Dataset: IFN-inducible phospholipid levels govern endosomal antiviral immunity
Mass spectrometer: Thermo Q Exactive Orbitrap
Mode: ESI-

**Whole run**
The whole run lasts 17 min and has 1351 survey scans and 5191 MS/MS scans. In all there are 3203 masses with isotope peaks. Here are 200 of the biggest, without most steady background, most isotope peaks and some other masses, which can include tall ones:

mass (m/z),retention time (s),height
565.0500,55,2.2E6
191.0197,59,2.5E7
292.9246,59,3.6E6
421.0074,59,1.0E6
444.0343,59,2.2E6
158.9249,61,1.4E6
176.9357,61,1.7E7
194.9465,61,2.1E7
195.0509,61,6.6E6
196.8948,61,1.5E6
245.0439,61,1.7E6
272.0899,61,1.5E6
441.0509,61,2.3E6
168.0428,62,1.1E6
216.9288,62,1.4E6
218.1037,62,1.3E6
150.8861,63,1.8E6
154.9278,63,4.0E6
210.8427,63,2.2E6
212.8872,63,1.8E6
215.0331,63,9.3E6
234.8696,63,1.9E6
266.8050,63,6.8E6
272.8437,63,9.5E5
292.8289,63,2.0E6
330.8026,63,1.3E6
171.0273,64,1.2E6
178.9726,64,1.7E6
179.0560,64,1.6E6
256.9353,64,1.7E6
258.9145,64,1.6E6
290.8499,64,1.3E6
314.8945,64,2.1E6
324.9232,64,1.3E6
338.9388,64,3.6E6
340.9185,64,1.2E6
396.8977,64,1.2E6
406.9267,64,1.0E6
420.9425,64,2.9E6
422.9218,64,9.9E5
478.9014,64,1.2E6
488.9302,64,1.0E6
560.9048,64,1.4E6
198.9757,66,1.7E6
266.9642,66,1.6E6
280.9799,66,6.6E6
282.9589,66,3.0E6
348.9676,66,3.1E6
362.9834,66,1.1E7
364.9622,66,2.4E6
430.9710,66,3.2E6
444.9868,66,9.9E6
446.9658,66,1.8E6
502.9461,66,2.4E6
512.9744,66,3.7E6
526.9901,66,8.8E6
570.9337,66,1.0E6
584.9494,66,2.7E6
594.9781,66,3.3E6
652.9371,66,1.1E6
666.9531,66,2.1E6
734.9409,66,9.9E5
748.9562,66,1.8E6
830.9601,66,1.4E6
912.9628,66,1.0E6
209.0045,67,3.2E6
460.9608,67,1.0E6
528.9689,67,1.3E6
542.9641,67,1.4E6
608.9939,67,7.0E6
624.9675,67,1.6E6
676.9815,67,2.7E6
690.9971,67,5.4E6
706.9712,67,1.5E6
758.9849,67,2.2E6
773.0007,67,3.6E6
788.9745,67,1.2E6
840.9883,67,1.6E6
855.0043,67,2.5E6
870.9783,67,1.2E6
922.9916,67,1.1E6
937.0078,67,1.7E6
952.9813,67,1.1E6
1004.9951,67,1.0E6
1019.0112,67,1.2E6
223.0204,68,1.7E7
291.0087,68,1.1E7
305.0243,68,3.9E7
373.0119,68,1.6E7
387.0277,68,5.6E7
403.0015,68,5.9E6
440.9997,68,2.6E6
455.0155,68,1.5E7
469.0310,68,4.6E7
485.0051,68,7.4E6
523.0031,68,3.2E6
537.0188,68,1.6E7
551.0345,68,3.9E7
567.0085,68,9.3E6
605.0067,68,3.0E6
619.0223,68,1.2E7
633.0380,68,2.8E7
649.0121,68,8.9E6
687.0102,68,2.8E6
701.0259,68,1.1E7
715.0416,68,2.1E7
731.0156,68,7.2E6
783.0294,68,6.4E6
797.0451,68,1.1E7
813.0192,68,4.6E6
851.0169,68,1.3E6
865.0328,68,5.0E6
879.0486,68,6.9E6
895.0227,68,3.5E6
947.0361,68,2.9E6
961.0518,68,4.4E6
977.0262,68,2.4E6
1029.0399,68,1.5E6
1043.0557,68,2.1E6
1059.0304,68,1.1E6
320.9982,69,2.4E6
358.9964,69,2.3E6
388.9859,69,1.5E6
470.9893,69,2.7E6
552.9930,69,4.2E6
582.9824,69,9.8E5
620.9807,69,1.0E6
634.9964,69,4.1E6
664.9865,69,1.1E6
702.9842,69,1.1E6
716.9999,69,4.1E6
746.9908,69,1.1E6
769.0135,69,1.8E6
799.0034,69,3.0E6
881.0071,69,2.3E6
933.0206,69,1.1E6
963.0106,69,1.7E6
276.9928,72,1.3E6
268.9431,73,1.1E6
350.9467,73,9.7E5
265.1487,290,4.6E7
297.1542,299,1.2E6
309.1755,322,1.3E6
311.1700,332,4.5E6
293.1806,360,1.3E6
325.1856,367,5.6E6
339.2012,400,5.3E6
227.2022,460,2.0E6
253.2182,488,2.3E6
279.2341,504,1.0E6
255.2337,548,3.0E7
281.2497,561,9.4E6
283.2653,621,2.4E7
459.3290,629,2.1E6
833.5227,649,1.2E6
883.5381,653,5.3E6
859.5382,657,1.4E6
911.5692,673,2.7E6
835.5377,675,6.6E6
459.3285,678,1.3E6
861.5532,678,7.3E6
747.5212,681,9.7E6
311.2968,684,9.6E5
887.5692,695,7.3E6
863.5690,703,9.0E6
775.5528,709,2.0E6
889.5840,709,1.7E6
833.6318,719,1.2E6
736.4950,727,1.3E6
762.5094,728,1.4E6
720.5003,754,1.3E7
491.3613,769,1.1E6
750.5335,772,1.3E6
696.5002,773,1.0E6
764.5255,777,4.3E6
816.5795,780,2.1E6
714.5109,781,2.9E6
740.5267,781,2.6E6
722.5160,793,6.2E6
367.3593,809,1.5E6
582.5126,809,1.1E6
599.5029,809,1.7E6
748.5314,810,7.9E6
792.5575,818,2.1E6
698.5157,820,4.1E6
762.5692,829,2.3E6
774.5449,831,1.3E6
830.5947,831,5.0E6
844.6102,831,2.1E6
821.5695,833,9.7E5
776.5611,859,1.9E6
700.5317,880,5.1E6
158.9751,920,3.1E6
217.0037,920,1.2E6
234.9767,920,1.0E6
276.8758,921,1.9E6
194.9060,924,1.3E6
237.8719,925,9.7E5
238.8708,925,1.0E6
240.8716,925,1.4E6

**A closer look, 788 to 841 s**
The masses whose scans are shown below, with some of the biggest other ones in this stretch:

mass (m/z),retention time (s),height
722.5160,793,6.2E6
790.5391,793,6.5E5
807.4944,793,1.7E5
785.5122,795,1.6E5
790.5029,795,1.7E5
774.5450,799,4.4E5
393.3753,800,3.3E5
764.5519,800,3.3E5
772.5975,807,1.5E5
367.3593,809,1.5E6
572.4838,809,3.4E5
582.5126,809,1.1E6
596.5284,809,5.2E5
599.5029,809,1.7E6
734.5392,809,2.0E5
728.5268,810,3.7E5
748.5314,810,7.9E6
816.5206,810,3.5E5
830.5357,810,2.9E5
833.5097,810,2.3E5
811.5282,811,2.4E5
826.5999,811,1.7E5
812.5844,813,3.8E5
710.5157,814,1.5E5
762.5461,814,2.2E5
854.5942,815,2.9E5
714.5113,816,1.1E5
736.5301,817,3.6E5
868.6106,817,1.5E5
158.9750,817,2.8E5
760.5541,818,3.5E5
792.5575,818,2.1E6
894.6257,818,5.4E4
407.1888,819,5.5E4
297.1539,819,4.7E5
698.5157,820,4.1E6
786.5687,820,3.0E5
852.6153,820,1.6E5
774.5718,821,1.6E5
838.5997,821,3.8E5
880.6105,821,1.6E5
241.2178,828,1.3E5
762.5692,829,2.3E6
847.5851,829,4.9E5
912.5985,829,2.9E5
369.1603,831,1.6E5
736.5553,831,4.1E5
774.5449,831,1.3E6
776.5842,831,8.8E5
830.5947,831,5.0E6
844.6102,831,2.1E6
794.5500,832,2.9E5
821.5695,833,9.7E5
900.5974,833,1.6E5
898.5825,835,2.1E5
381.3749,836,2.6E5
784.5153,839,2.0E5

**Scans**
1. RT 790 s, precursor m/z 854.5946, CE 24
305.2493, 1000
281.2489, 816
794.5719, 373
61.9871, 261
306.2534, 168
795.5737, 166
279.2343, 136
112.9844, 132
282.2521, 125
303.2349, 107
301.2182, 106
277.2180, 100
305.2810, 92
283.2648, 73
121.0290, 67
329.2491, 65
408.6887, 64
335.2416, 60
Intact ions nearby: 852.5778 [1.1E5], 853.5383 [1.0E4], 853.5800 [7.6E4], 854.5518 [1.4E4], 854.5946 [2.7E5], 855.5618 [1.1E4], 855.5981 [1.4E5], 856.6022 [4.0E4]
Level 3: PC 18:1_20:3 | C46H84NO8P | [M+HCOO]-.
Peak formulas, by exact mass:
  121.0290 C7H5O2-
  277.2180 C18H29O2-
  279.2343 C18H31O2-
  281.2489 C18H33O2-
  283.2648 C18H35O2-
  301.2182 C20H29O2-
  305.2493 C20H33O2-
  329.2491 C22H33O2-
  794.5719 C45H81NO8P- (C2H4O2 lost)

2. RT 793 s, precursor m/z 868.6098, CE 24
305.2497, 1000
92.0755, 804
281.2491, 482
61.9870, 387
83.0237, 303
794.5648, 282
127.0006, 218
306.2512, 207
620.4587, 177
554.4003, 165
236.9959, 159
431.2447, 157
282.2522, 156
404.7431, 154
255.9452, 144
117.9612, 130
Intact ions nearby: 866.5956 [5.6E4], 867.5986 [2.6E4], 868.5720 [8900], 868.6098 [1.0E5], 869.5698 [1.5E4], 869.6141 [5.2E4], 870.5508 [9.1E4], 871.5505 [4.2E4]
Best ion formula, uncertain: C48H87NO10P-. Estimated probability 0.74. Class: Glycerophospholipids.
Peak formulas, by exact mass:
  236.9959 C10H6O5P-
  281.2491 C18H33O2-
  305.2497 C20H33O2-
  431.2447 C25H35O6-
  554.4003 C31H57NO5P-
  620.4587 C37H65O5P-•

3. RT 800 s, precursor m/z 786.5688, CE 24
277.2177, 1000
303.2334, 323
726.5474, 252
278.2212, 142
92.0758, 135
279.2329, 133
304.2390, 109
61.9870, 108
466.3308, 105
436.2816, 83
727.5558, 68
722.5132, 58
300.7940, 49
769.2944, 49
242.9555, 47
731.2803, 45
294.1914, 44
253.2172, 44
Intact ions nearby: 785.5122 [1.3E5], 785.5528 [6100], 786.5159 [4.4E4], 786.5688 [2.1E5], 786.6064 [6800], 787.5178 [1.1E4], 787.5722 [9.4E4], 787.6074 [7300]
Ion formula C43H81NO9P-; adduct and structure open. Estimated probability 0.98. Class: Glycerophospholipids.
Peak formulas, by exact mass:
  253.2172 C16H29O2-
  277.2177 C18H29O2-
  279.2329 C18H31O2-
  303.2334 C20H31O2-
  466.3308 C23H49NO6P-
  722.5132 C41H73NO7P-
  726.5474 C41H77NO7P- (C2H4O2 lost)

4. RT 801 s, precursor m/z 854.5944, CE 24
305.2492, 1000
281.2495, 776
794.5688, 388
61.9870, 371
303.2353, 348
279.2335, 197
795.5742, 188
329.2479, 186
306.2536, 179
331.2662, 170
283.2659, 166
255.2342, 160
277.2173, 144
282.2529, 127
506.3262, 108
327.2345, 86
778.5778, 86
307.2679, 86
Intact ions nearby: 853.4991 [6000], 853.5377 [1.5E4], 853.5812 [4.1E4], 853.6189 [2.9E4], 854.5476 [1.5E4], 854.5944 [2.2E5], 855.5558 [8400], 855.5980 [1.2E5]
Fragments are those of a phosphatidylcholine. Mass fits PC 18:1_20:3, C46H84NO8P, as [M+HCOO]-.
Peak formulas, by exact mass:
  255.2342 C16H31O2-
  277.2173 C18H29O2-
  279.2335 C18H31O2-
  281.2495 C18H33O2-
  305.2492 C20H33O2-
  327.2345 C22H31O2-
  506.3262 C25H49NO7P-
  778.5778 C45H81NO7P- (C2H4O3 lost)

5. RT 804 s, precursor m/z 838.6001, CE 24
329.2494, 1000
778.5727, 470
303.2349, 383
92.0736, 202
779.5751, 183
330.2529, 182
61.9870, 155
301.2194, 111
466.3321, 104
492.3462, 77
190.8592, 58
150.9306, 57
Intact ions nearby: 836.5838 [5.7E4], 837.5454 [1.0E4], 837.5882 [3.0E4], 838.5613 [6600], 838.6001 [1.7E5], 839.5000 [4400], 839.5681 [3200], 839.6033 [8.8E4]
Ion formula C47H85NO9P-; adduct and structure open.

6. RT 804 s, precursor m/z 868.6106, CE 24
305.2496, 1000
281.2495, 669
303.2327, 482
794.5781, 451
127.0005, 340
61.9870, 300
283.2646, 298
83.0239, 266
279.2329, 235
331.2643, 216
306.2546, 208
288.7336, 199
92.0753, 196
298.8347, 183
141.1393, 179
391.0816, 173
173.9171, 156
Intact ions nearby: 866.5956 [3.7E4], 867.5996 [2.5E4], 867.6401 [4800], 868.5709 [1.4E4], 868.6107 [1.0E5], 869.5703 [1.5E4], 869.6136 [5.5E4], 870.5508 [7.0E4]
Best ion formula, uncertain: C48H87NO10P-. Estimated probability 0.85.
Peak formulas, by exact mass:
  279.2329 C18H31O2-
  281.2495 C18H33O2-
  283.2646 C18H35O2-
  303.2327 C20H31O2-
  305.2496 C20H33O2-
  331.2643 C22H35O2-
  391.0816 C15H20O10P-

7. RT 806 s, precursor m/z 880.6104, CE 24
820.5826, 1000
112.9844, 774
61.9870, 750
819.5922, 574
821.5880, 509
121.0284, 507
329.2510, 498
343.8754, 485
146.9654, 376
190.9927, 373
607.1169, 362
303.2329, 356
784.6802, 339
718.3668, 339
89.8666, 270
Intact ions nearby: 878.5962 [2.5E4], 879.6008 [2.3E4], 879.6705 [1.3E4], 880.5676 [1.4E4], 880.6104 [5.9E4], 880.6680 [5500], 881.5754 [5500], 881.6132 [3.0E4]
Best ion formula, uncertain: C49H87NO10P-.

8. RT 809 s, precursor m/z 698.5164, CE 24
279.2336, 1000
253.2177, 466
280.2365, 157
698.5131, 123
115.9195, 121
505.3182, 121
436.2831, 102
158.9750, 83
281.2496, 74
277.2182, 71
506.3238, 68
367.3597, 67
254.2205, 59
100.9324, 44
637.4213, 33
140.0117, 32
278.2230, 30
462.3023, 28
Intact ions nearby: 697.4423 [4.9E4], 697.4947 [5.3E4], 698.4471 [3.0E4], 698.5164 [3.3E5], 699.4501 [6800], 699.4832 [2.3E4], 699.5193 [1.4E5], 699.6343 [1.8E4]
C39H73NO7P-; most likely C39H74NO7P as [M-H]-. No structure assigned. Estimated probability 0.95.
Peak formulas, by exact mass:
  253.2177 C16H29O2-
  277.2182 C18H29O2-
  279.2336 C18H31O2-
  281.2496 C18H33O2-
  367.3597 C24H47O2-
  436.2831 C21H43NO6P-
  698.5131 precursor

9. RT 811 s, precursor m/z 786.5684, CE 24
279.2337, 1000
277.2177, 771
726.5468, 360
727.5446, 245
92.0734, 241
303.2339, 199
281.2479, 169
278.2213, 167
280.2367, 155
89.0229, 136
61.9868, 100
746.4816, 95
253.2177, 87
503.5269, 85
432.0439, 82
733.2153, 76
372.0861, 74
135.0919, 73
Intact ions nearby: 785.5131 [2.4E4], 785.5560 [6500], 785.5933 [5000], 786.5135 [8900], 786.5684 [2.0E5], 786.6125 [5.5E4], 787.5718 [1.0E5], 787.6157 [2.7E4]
Ion formula C43H81NO9P-; adduct and structure open. Estimated probability 0.99. Class: Glycerophospholipids.
Peak formulas, by exact mass:
  253.2177 C16H29O2-
  277.2177 C18H29O2-
  279.2337 C18H31O2-
  303.2339 C20H31O2-
  726.5468 C41H77NO7P- (C2H4O2 lost)

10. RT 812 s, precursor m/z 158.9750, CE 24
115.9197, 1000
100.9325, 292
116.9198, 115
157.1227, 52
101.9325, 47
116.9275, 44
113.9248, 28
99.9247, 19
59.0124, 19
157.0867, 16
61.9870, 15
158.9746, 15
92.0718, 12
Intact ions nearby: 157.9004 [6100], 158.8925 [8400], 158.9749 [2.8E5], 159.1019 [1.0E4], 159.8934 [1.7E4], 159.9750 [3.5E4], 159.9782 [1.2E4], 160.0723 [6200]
Reads as inorganic or metal-containing ion. Estimated probability 0.80.

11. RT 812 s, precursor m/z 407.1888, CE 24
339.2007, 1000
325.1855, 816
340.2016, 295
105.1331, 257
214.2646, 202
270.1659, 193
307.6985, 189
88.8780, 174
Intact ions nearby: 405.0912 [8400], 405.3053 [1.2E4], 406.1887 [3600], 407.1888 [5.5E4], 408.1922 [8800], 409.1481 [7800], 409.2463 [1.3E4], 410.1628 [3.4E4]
Best ion formula, uncertain: C20H32NaO5S-. This ion alone may not settle the call. Estimated probability 0.63.
Peak formulas, by exact mass:
  325.1855 C18H29O3S- (C2H3NaO2 lost)
  339.2007 C19H31O3S- (CHNaO2 lost)

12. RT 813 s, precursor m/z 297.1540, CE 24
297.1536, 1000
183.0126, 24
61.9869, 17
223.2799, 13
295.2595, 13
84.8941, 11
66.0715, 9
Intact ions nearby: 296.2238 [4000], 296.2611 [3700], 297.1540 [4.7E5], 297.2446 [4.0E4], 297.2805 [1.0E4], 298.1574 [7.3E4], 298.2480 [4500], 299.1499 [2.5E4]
Ion formula C16H25O3S-; adduct and structure open. This scan alone may not settle the call.

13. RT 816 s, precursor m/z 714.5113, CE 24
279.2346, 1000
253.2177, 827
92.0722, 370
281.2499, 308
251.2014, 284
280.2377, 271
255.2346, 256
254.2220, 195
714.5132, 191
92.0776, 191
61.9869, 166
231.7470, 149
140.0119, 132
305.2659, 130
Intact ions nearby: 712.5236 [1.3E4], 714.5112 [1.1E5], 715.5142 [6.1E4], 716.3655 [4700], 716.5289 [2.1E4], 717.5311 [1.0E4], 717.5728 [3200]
PE 34:2, C39H74NO8P, [M-H]-; phosphatidylethanolamine by its class-specific fragments.
Peak formulas, by exact mass:
  92.0722 C3H10NO2-
  140.0119 C2H7NO4P-
  251.2014 C16H27O2-
  253.2177 C16H29O2-
  281.2499 C18H33O2-
  714.5132 precursor

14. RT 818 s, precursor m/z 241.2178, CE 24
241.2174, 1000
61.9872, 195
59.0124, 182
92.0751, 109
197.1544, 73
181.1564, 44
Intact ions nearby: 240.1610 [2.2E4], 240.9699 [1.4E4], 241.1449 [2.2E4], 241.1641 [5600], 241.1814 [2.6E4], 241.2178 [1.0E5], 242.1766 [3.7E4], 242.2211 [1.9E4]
Ion formula C15H29O2-; adduct and structure open. May be an in-source fragment.

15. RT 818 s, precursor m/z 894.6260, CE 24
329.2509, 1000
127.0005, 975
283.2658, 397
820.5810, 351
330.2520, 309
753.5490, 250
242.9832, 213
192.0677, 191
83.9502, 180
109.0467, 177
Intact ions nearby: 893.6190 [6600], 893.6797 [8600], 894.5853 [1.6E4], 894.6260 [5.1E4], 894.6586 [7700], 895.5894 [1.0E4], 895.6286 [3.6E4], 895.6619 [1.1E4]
Best ion formula, uncertain: C50H89NO10P-.

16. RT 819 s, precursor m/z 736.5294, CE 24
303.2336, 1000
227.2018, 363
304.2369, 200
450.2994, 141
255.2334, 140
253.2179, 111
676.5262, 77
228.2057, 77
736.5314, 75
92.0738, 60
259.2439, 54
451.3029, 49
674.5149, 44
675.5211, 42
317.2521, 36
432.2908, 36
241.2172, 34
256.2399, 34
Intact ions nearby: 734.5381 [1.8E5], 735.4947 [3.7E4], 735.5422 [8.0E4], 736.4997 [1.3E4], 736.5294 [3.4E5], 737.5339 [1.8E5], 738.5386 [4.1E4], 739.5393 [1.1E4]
C42H75NO7P-; most likely C42H76NO7P as [M-H]-. No structure assigned. Estimated probability 0.93. Class: Glycerophospholipids.
Peak formulas, by exact mass:
  227.2018 C14H27O2-
  253.2179 C16H29O2-
  255.2334 C16H31O2-
  259.2439 C19H31-
  303.2336 C20H31O2-
  450.2994 C22H45NO6P-
  736.5314 precursor

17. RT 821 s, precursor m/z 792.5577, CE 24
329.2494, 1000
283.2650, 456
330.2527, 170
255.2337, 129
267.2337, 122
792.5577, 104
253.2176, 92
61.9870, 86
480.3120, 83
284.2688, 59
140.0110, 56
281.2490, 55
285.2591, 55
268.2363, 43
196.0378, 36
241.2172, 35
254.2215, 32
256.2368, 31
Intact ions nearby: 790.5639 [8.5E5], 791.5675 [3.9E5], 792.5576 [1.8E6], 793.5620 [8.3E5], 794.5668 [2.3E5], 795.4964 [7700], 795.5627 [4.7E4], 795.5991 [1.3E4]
PE 18:0_22:5, C45H80NO8P, [M-H]-; phosphatidylethanolamine by its class-specific fragments.
Peak formulas, by exact mass:
  253.2176 C16H29O2-
  255.2337 C16H31O2-
  267.2337 C17H31O2-
  281.2490 C18H33O2-
  283.2650 C18H35O2-
  285.2591 C21H33-
  329.2494 C22H33O2-
  792.5577 precursor

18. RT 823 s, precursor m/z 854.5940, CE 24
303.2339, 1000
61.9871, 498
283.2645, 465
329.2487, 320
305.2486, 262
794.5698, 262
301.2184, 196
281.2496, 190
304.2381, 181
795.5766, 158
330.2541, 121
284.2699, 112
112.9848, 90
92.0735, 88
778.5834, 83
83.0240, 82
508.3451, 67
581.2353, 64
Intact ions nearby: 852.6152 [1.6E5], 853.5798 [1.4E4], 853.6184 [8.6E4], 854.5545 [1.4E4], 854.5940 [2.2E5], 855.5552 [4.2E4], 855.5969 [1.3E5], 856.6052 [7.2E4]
PC 38:4, C46H84NO8P, [M+HCOO]-; phosphatidylcholine by its class-specific fragments.
Peak formulas, by exact mass:
  281.2496 C18H33O2-
  283.2645 C18H35O2-
  301.2184 C20H29O2-
  303.2339 C20H31O2-
  305.2486 C20H33O2-
  329.2487 C22H33O2-
  794.5698 C45H81NO8P- (C2H4O2 lost)

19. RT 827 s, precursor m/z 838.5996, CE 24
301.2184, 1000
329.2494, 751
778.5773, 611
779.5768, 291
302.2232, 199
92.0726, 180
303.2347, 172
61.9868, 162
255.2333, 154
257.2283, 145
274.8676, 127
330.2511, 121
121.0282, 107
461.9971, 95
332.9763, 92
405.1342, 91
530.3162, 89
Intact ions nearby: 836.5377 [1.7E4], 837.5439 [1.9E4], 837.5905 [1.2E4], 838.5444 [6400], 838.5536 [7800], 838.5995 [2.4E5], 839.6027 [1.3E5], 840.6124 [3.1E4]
Ion formula C47H85NO9P-; adduct and structure open. Estimated probability 0.99. Class: Glycerophospholipids.
Peak formulas, by exact mass:
  92.0726 C3H10NO2-
  255.2333 C16H31O2-
  257.2283 C19H29-
  301.2184 C20H29O2-
  329.2494 C22H33O2-
  778.5773 C45H81NO7P- (C2H4O2 lost)

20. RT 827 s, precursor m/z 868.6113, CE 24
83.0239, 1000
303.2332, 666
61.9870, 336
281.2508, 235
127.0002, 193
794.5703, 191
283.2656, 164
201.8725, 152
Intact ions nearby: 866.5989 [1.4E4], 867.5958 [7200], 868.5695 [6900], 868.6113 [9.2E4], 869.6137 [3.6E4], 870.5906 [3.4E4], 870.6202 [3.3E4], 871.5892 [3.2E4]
phosphatidylcholine; PC 18:0_20:4; C46H84NO8P; [M+CH3COO]-.
Peak formulas, by exact mass:
  283.2656 C18H35O2-
  303.2332 C20H31O2-
  794.5703 C45H81NO8P- (C3H6O2 lost)

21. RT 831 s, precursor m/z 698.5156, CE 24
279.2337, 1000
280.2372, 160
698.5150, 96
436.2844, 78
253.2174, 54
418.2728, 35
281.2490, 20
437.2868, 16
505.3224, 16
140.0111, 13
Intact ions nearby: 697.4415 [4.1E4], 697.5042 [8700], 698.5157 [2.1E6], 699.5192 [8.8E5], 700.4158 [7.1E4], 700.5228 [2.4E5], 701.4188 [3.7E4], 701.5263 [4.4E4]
C39H73NO7P-; most likely C39H74NO7P as [M-H]-. No structure assigned. Estimated probability 0.97. Class: Glycerophospholipids.
Peak formulas, by exact mass:
  253.2174 C16H29O2-
  279.2337 C18H31O2-
  436.2844 C21H43NO6P-
  698.5150 precursor

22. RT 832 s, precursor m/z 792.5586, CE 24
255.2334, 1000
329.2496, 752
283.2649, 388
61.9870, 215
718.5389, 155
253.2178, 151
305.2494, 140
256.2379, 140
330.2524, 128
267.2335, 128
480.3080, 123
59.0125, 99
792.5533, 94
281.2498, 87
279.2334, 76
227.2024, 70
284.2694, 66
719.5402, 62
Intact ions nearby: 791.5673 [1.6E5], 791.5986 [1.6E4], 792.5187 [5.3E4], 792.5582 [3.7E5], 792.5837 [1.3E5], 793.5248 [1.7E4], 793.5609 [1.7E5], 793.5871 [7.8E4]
phosphatidylethanolamine; PE 18:0_22:5; C45H80NO8P; [M-H]-.
Peak formulas, by exact mass:
  227.2024 C14H27O2-
  253.2178 C16H29O2-
  255.2334 C16H31O2-
  267.2335 C17H31O2-
  279.2334 C18H31O2-
  281.2498 C18H33O2-
  283.2649 C18H35O2-
  305.2494 C20H33O2-
  329.2496 C22H33O2-
  792.5533 precursor

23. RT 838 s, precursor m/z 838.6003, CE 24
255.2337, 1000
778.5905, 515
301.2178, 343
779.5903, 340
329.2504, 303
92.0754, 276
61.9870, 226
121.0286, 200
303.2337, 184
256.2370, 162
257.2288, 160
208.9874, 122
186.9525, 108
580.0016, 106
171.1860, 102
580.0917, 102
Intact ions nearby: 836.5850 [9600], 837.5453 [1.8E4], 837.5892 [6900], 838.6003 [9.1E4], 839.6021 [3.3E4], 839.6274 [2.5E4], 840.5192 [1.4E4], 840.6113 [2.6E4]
Ion formula C47H85NO9P-; adduct and structure open. Estimated probability 0.97. Class: Glycerophospholipids. This scan alone may not settle the call.
Peak formulas, by exact mass:
  255.2337 C16H31O2-
  257.2288 C19H29-
  301.2178 C20H29O2-
  303.2337 C20H31O2-
  778.5905 C46H83O7P-•

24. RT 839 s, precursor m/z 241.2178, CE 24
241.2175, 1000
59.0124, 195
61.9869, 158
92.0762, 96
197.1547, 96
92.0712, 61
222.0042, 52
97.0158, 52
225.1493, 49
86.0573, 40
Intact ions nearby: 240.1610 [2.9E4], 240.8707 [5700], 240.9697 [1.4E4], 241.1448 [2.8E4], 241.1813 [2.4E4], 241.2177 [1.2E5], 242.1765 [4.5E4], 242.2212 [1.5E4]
Best ion formula, uncertain: C15H29O2-. May be an in-source fragment.

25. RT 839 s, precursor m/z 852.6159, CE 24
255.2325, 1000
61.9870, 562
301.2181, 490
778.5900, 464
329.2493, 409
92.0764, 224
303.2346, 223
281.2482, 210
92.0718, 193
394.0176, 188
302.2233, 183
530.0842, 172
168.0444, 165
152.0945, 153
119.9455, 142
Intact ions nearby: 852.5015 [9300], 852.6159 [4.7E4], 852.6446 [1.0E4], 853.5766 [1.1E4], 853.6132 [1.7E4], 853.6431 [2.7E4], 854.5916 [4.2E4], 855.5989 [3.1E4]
Best ion formula, uncertain: C48H87NO9P-. Estimated probability 0.56.
Peak formulas, by exact mass:
  92.0718 C3H10NO2-
  168.0444 C4H11NO4P-
  255.2325 C16H31O2-
  281.2482 C18H33O2-
  301.2181 C20H29O2-
  329.2493 C22H33O2-
  778.5900 C46H83O7P-•

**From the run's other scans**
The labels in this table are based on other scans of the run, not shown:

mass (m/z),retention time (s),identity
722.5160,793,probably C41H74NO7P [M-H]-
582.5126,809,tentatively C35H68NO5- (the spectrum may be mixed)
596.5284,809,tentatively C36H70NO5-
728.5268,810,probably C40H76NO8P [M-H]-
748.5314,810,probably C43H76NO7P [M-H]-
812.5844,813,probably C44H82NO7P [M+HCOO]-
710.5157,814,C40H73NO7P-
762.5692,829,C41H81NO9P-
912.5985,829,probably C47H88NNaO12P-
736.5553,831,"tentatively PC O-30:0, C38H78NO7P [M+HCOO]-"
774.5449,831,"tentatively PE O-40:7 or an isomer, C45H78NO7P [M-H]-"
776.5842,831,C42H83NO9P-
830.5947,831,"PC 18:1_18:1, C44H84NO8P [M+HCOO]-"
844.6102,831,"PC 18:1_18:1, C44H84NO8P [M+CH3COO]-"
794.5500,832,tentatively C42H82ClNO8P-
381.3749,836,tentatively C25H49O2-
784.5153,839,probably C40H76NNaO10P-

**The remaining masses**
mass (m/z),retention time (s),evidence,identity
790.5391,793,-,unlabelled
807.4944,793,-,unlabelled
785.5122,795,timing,probably [M+NO3]- of the molecule that gives 722.5160 (C41H74NO7P)
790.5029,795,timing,probably [M-H+HCOONa]- of the molecule that gives 722.5160 (C41H74NO7P)
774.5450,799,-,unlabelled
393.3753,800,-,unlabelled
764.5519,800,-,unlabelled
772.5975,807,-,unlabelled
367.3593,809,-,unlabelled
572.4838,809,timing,probably [M+Cl]- of the molecule that gives 582.5126 (tentatively C34H67NO3)
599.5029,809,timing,probably [M+NO3]- of the molecule that gives 582.5126 (tentatively C34H67NO3)
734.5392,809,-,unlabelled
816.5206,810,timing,probably [M-H+HCOONa]- of the molecule that gives 748.5314 (C43H76NO7P)
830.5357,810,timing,probably [M-H+CH3COONa]- of the molecule that gives 748.5314 (C43H76NO7P)
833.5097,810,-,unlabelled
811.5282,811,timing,probably [M+NO3]- of the molecule that gives 748.5314 (C43H76NO7P)
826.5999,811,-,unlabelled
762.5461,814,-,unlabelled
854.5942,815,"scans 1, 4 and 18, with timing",probably [M+HCOO]- of the molecule that gives 868.6106 (PC 18:0_20:4)
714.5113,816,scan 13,"PE 34:2, C39H74NO8P [M-H]-"
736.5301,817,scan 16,probably C42H76NO7P [M-H]-
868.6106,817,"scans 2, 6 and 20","PC 18:0_20:4, C46H84NO8P [M+CH3COO]-"
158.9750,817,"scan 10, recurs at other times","probably an inorganic or metal-containing ion (perhaps background, or a peak's tail)"
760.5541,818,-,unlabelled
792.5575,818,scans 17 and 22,"PE 18:0_22:5, C45H80NO8P [M-H]-"
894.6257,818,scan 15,tentatively C50H89NO10P-
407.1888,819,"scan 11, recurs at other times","tentatively C20H32NaO5S- (perhaps background, or a peak's tail)"
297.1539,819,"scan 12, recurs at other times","probably C16H25O3S- (perhaps background, or a peak's tail)"
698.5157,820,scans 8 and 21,probably C39H74NO7P [M-H]-
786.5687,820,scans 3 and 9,C43H81NO9P-
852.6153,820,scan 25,tentatively C48H87NO9P-
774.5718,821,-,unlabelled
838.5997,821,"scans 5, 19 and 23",probably C47H85NO9P-
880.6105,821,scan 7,tentatively C49H87NO10P-
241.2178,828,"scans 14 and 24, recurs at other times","probably C15H29O2- (perhaps background, or a peak's tail)"
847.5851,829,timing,probably [M+NO3]- of the molecule that gives 830.5947 (PC 18:1_18:1)
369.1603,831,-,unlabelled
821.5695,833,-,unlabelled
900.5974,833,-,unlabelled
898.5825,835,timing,probably [M+HCOO+HCOONa]- of the molecule that gives 830.5947 (PC 18:1_18:1)

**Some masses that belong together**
- At 793 s, 3 masses probably come from one molecule, C41H74NO7P: 722.5160 [M-H]-, 785.5122 [M+NO3]- and 790.5029 [M-H+HCOONa]-.
- At 809 s, 3 masses probably come from one molecule, C34H67NO3: 582.5126 [M+HCOO]-, 572.4838 [M+Cl]- and 599.5029 [M+NO3]-.
- At 810 s, 4 masses probably come from one molecule, C43H76NO7P: 748.5314 [M-H]-, 811.5282 [M+NO3]-, 816.5206 [M-H+HCOONa]- and 830.5357 [M-H+CH3COONa]-.
- At 817 s, 2 masses probably come from one molecule, PC 18:0_20:4 (C46H84NO8P): 868.6106 [M+CH3COO]- and 854.5942 [M+HCOO]-.
- At 831 s, 3 masses probably come from one molecule, PC 18:1_18:1 (C44H84NO8P): 830.5947 [M+HCOO]-, 847.5851 [M+NO3]- and 898.5825 [M+HCOO+HCOONa]-.